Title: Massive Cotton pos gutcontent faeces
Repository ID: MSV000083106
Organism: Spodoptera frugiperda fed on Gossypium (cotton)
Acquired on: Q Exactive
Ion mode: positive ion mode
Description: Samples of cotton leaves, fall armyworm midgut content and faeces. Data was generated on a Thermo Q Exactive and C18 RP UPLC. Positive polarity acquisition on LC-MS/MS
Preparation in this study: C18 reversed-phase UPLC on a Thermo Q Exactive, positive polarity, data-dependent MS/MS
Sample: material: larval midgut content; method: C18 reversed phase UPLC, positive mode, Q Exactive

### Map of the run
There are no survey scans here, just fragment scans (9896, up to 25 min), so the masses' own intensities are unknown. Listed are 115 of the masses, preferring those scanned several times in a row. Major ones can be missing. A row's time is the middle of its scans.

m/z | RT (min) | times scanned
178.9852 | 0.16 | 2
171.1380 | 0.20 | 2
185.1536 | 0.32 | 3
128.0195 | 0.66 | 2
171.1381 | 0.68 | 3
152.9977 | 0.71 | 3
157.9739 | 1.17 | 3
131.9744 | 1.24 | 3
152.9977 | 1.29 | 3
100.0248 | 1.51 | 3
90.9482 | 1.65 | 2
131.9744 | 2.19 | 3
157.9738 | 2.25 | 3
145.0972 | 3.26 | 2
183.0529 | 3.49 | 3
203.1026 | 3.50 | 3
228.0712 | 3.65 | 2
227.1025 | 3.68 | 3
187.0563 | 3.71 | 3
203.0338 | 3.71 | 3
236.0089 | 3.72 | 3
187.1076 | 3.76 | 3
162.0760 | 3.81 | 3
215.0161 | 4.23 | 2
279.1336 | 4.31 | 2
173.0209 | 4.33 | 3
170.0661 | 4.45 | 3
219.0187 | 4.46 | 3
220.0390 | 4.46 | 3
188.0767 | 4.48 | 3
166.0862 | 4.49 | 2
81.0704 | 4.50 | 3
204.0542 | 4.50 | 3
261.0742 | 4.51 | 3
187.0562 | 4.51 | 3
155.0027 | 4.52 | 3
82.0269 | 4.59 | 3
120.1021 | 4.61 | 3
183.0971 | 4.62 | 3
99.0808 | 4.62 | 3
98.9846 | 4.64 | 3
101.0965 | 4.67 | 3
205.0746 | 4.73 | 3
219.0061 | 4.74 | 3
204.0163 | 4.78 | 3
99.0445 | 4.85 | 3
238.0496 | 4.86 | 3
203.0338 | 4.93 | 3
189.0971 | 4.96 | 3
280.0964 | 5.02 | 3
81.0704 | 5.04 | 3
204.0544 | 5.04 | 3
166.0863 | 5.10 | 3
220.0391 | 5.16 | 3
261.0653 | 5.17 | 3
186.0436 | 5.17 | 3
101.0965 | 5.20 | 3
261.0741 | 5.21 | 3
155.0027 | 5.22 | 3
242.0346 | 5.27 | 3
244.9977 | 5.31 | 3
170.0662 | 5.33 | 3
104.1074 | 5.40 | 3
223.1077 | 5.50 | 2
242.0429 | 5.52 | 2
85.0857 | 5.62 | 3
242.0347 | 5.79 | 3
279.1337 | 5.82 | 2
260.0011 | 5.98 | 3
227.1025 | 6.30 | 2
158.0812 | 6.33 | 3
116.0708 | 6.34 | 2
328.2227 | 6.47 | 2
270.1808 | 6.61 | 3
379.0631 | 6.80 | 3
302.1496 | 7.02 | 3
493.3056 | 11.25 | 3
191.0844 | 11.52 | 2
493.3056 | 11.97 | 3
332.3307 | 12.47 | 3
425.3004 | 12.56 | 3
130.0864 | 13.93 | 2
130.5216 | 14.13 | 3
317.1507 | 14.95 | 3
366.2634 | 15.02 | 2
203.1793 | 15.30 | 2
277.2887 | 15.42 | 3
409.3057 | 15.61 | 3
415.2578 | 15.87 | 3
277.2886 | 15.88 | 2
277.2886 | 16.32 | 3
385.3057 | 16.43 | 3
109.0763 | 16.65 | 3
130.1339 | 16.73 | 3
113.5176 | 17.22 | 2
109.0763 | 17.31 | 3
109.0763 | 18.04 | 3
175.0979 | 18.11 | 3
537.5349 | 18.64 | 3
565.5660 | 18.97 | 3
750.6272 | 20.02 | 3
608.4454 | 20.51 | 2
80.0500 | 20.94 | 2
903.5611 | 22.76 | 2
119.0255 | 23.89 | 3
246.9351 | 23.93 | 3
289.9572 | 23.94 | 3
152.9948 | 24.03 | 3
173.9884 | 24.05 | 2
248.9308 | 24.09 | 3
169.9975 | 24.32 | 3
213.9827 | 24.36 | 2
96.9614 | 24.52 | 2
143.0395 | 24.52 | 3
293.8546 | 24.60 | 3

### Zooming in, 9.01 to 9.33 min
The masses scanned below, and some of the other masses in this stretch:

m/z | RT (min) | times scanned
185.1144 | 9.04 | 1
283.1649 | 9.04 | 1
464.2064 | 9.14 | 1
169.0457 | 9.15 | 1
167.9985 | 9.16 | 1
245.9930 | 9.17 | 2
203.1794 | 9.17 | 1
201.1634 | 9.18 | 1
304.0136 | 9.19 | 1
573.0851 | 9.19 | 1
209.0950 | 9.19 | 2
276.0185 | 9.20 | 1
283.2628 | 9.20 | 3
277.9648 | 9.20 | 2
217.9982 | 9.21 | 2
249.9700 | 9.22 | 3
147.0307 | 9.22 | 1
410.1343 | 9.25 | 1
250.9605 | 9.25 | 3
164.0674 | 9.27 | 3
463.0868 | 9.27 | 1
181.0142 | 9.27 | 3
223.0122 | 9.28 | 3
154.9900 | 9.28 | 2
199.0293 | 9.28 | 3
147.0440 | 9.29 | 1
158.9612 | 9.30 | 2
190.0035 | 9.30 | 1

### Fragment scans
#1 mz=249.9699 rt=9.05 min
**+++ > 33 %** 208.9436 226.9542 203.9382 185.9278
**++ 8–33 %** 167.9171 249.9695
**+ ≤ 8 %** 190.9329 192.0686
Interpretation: Reads as inorganic or metal-containing ion. Estimated probability 0.80.

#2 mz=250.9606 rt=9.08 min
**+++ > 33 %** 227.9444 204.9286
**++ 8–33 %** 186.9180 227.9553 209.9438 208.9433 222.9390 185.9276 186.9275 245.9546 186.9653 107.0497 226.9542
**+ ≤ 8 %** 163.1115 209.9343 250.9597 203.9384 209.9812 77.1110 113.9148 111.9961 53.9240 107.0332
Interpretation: Reads as inorganic or metal-containing ion. Estimated probability 0.80.

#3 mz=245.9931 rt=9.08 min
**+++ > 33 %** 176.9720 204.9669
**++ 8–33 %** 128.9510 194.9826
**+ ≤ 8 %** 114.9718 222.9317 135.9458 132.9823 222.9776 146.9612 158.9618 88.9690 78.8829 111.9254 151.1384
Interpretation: Reads as inorganic or metal-containing ion. Estimated probability 0.80.

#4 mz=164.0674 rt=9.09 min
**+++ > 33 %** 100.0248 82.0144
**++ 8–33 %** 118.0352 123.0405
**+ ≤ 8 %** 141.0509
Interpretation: Likely magnesium adduct ion: MgC6H10N3O+. Estimated probability 0.56.

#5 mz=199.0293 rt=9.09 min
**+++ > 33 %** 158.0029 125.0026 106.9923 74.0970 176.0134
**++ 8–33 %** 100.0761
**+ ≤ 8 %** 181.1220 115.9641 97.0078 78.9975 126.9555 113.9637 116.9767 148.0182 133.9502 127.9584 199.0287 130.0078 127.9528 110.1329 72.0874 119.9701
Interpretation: No confident match or formula.

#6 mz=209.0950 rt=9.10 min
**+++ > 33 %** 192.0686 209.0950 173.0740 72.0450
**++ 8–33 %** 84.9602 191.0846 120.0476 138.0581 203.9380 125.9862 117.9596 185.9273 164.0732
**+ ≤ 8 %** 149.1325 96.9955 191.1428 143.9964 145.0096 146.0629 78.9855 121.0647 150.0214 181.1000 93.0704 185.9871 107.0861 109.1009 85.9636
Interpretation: Ion formula probably C7H17N2O3S+. The call may need more than this one scan. Estimated probability 0.84.
Assigned peaks: 72.0450 = C3H6NO+ (loss of C4H11NO2S); 78.9855 = CH3O2S+ (loss of C6H14N2O); 96.9955 = CH5O3S+ (loss of C6H12N2); 120.0476 = C4H10NOS+ (loss of C3H7NO2); 138.0581 = C4H12NO2S+ (loss of C3H5NO); 146.0629 = C6H12NOS+ (loss of CH5NO2); 150.0214 = C4H8NO3S+ (loss of C3H9N); 173.0740 = C7H13N2OS+ (loss of 2 H2O); 191.0846 = C7H15N2O2S+ (loss of H2O); 192.0686 = C7H14NO3S+ (loss of NH3); 209.0950 = C7H17N2O3S+ (precursor)

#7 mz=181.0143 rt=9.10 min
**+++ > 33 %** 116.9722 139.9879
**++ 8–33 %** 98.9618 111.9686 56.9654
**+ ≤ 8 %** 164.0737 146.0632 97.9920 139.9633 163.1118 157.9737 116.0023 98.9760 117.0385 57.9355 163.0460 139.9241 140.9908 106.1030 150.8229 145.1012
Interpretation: Reads as inorganic or metal-containing ion. Estimated probability 0.80.

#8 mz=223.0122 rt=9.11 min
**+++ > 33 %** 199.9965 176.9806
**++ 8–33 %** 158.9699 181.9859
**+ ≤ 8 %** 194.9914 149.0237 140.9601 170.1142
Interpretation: Reads as metal adduct ion. Estimated probability 0.66.

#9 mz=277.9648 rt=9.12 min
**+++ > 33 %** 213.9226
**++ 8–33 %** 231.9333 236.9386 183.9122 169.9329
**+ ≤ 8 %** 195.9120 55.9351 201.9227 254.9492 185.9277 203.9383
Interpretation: Reads as inorganic or metal-containing ion. Estimated probability 0.80.

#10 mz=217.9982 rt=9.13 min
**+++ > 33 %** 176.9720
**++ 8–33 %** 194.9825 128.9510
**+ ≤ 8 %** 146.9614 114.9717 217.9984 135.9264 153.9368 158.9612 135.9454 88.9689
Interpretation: Reads as inorganic or metal-containing ion. Estimated probability 0.80.

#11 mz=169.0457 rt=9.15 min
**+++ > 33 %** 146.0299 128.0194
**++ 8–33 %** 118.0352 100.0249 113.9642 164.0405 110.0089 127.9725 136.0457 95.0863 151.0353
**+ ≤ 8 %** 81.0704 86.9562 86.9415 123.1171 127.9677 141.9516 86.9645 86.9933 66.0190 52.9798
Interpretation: Unknown.

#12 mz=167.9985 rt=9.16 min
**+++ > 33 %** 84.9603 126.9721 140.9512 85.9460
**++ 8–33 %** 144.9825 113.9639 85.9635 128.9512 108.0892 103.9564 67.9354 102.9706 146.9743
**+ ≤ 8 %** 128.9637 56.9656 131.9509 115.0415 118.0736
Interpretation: Reads as inorganic or metal-containing ion. Estimated probability 0.80.

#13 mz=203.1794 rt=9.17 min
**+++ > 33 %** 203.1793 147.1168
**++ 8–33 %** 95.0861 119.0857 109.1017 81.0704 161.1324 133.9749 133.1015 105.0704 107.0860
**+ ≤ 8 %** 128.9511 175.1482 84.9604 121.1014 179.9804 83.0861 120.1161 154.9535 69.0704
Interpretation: The ion is C15H23+. Estimated probability 1.00.
Assigned peaks: 69.0704 = C5H9+ (loss of C10H14); 81.0704 = C6H9+ (loss of C9H14); 83.0861 = C6H11+ (loss of C9H12); 95.0861 = C7H11+ (loss of C8H12); 105.0704 = C8H9+ (loss of C7H14); 107.0860 = C8H11+ (loss of C7H12); 109.1017 = C8H13+ (loss of C7H10); 119.0857 = C9H11+ (loss of C6H12); 121.1014 = C9H13+ (loss of C6H10); 133.1015 = C10H13+ (loss of C5H10); 147.1168 = C11H15+ (loss of C4H8); 161.1324 = C12H17+ (loss of C3H6); 175.1482 = C13H19+ (loss of C2H4); 203.1793 = C15H23+ (precursor)

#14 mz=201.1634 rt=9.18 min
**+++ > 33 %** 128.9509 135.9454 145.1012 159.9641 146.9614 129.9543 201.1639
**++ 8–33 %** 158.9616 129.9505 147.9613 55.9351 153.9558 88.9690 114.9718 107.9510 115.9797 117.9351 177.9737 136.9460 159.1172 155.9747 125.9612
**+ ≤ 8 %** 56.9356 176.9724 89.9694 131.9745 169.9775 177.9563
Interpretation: Reads as inorganic or metal-containing ion. Estimated probability 0.80.

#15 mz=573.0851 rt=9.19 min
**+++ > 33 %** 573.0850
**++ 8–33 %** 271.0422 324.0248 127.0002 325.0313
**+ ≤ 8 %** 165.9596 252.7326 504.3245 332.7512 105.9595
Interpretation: Ion formula probably C24H22NaO15+. Estimated probability 0.73.
Ranked candidates for C24H22O15 [M+Na]+: Quercetin 3-O-malonylglucoside, O=C(O)CC(=O)OCC1OC(Oc2c(-c3ccc(O)c(O)c3)oc3cc(O)cc(O)c3c2=O)C(O)C(O)C1O: 0.23; O=C(O)CC(=O)OCC1OC(Oc2cc3c(O)cc(=O)cc-3oc2-c2cc(O)c(O)c(O)c2)C(O)C(O)C1O: 0.10; COC(=O)C(=O)OCC1OC(Oc2c(-c3ccc(O)c(O)c3)oc3cc(O)cc(O)c3c2=O)C(O)C(O)C1O: 0.07; O=C(O)CC(=O)OCC1OC(Oc2cc3oc(-c4ccc(O)c(O)c4)cc(=O)c3c(O)c2O)C(O)C(O)C1O: 0.05; O=C(O)CC(=O)OC1C(Oc2c(-c3ccc(O)c(O)c3)oc3cc(O)cc(O)c3c2=O)OC(CO)C(O)C1O: 0.05; not listed: 0.50
Assigned peaks: 127.0002 = C3H4NaO4+; 271.0422 = C9H12NaO8+; 324.0248 = C15H9NaO7+•; 573.0850 = C24H22NaO15+ (precursor)

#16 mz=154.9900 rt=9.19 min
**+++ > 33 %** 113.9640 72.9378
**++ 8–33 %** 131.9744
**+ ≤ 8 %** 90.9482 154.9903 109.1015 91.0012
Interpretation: Reads as inorganic or metal-containing ion. Estimated probability 0.80.

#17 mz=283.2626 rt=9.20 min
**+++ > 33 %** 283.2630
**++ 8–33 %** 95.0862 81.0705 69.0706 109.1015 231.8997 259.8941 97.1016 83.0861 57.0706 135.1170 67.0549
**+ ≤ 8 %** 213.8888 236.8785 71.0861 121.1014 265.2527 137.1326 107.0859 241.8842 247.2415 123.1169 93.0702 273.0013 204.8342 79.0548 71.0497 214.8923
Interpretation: Likely formula C18H34O2 ([M+H]+, ion C18H35O2+). Estimated probability 0.70.
Assigned peaks: 57.0706 = C4H9+; 67.0549 = C5H7+; 69.0706 = C5H9+; 71.0497 = C4H7O+; 71.0861 = C5H11+; 79.0548 = C6H7+; 81.0705 = C6H9+; 83.0861 = C6H11+; 93.0702 = C7H9+; 95.0862 = C7H11+ (loss of C11H24O2); 97.1016 = C7H13+ (loss of C11H22O2); 107.0859 = C8H11+; 109.1015 = C8H13+ (loss of C10H22O2); 121.1014 = C9H13+; 123.1169 = C9H15+ (loss of C9H20O2); 135.1170 = C10H15+; 137.1326 = C10H17+ (loss of C8H18O2); 265.2527 = C18H33O+ (loss of H2O); 283.2630 = C18H35O2+ (precursor)

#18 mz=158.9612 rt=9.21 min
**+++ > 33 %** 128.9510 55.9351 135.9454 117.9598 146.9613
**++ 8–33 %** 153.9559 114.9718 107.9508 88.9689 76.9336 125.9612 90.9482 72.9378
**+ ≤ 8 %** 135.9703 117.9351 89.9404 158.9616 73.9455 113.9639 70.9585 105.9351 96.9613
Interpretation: Reads as inorganic or metal-containing ion. Estimated probability 0.80.

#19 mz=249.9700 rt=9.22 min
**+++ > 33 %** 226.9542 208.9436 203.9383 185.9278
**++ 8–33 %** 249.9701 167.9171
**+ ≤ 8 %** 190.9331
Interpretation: Reads as inorganic or metal-containing ion. Estimated probability 0.80.

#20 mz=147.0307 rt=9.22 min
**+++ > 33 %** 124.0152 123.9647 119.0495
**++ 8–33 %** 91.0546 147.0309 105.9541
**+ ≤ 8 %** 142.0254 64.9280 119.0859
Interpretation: No annotation.

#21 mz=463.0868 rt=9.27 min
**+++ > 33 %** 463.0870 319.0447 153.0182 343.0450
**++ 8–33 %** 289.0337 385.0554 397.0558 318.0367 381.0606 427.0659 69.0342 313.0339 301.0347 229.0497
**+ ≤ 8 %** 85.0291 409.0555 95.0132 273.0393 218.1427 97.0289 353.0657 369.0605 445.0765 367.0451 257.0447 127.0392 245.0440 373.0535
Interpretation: The ion is C21H19O12+. Estimated probability 1.00.
Assigned peaks: 69.0342 = C4H5O+; 85.0291 = C4H5O2+; 95.0132 = C5H3O2+; 97.0289 = C5H5O2+; 127.0392 = C6H7O3+; 153.0182 = C7H5O4+; 229.0497 = C13H9O4+; 257.0447 = C14H9O5+; 273.0393 = C14H9O6+ (loss of C7H10O6); 301.0347 = C15H9O7+ (loss of C6H10O5); 313.0339 = C16H9O7+ (loss of C5H10O5); 318.0367 = C15H10O8+•; 319.0447 = C15H11O8+ (loss of C6H8O4); 343.0450 = C17H11O8+ (loss of C4H8O4); 353.0657 = C19H13O7+ (loss of C2H6O5); 367.0451 = C19H11O8+; 369.0605 = C19H13O8+ (loss of C2H6O4); 381.0606 = C20H13O8+; 385.0554 = C19H13O9+ (loss of C2H6O3); 397.0558 = C20H13O9+; 409.0555 = C21H13O9+ (loss of 3 H2O); 427.0659 = C21H15O10+ (loss of 2 H2O); 445.0765 = C21H17O11+ (loss of H2O); 463.0870 = C21H19O12+ (precursor)

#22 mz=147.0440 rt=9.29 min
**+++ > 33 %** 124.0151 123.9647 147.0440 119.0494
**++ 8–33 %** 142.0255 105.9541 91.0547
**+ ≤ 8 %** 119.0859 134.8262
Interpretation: The ion is C9H7O2+. Some main peaks are unassigned, so the spectrum may be mixed.

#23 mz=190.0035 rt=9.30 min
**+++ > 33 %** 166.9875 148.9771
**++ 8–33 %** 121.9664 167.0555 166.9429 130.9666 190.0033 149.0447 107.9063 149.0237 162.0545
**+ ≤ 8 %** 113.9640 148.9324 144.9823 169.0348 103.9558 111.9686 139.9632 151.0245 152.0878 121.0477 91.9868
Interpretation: Reads as inorganic or metal-containing ion. Estimated probability 0.80.

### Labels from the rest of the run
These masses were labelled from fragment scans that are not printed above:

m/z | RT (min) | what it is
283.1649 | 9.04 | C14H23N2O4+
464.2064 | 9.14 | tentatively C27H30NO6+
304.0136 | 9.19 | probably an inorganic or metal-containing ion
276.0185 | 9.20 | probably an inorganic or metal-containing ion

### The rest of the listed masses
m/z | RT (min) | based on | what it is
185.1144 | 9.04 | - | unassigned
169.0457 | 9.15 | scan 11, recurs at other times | unassigned (perhaps background, or a peak's tail)
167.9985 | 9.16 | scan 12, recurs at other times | probably an inorganic or metal-containing ion (perhaps background, or a peak's tail)
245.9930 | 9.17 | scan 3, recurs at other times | probably an inorganic or metal-containing ion (perhaps background, or a peak's tail)
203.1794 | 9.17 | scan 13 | C15H23+
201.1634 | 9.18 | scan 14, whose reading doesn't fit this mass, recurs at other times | unassigned (perhaps background, or a peak's tail)
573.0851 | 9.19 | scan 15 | tentatively C24H22NaO15+
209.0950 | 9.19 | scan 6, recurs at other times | tentatively C7H17N2O3S+ (perhaps background, or a peak's tail)
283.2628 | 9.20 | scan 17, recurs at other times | probably C18H34O2 [M+H]+ (perhaps background, or a peak's tail)
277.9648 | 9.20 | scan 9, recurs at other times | probably an inorganic or metal-containing ion (perhaps background, or a peak's tail)
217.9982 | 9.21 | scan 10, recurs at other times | probably an inorganic or metal-containing ion (perhaps background, or a peak's tail)
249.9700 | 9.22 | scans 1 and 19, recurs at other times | probably an inorganic or metal-containing ion (perhaps background, or a peak's tail)
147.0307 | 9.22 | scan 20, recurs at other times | unassigned (perhaps background, or a peak's tail)
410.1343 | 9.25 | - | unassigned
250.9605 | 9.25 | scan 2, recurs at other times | probably an inorganic or metal-containing ion (perhaps background, or a peak's tail)
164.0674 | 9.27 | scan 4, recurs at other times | probably a magnesium adduct ion (perhaps background, or a peak's tail)
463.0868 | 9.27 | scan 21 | C21H19O12+
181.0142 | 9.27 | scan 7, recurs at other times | probably an inorganic or metal-containing ion (perhaps background, or a peak's tail)
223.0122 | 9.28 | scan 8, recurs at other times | probably a metal adduct ion (perhaps background, or a peak's tail)
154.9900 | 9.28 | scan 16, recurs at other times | probably an inorganic or metal-containing ion (perhaps background, or a peak's tail)
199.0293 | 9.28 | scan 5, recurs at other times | unassigned (perhaps background, or a peak's tail)
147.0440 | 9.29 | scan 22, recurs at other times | probably C9H7O2+ (the spectrum may be mixed) (perhaps background, or a peak's tail)
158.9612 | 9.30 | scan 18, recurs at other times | probably an inorganic or metal-containing ion (perhaps background, or a peak's tail)
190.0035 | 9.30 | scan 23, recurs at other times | probably an inorganic or metal-containing ion (perhaps background, or a peak's tail)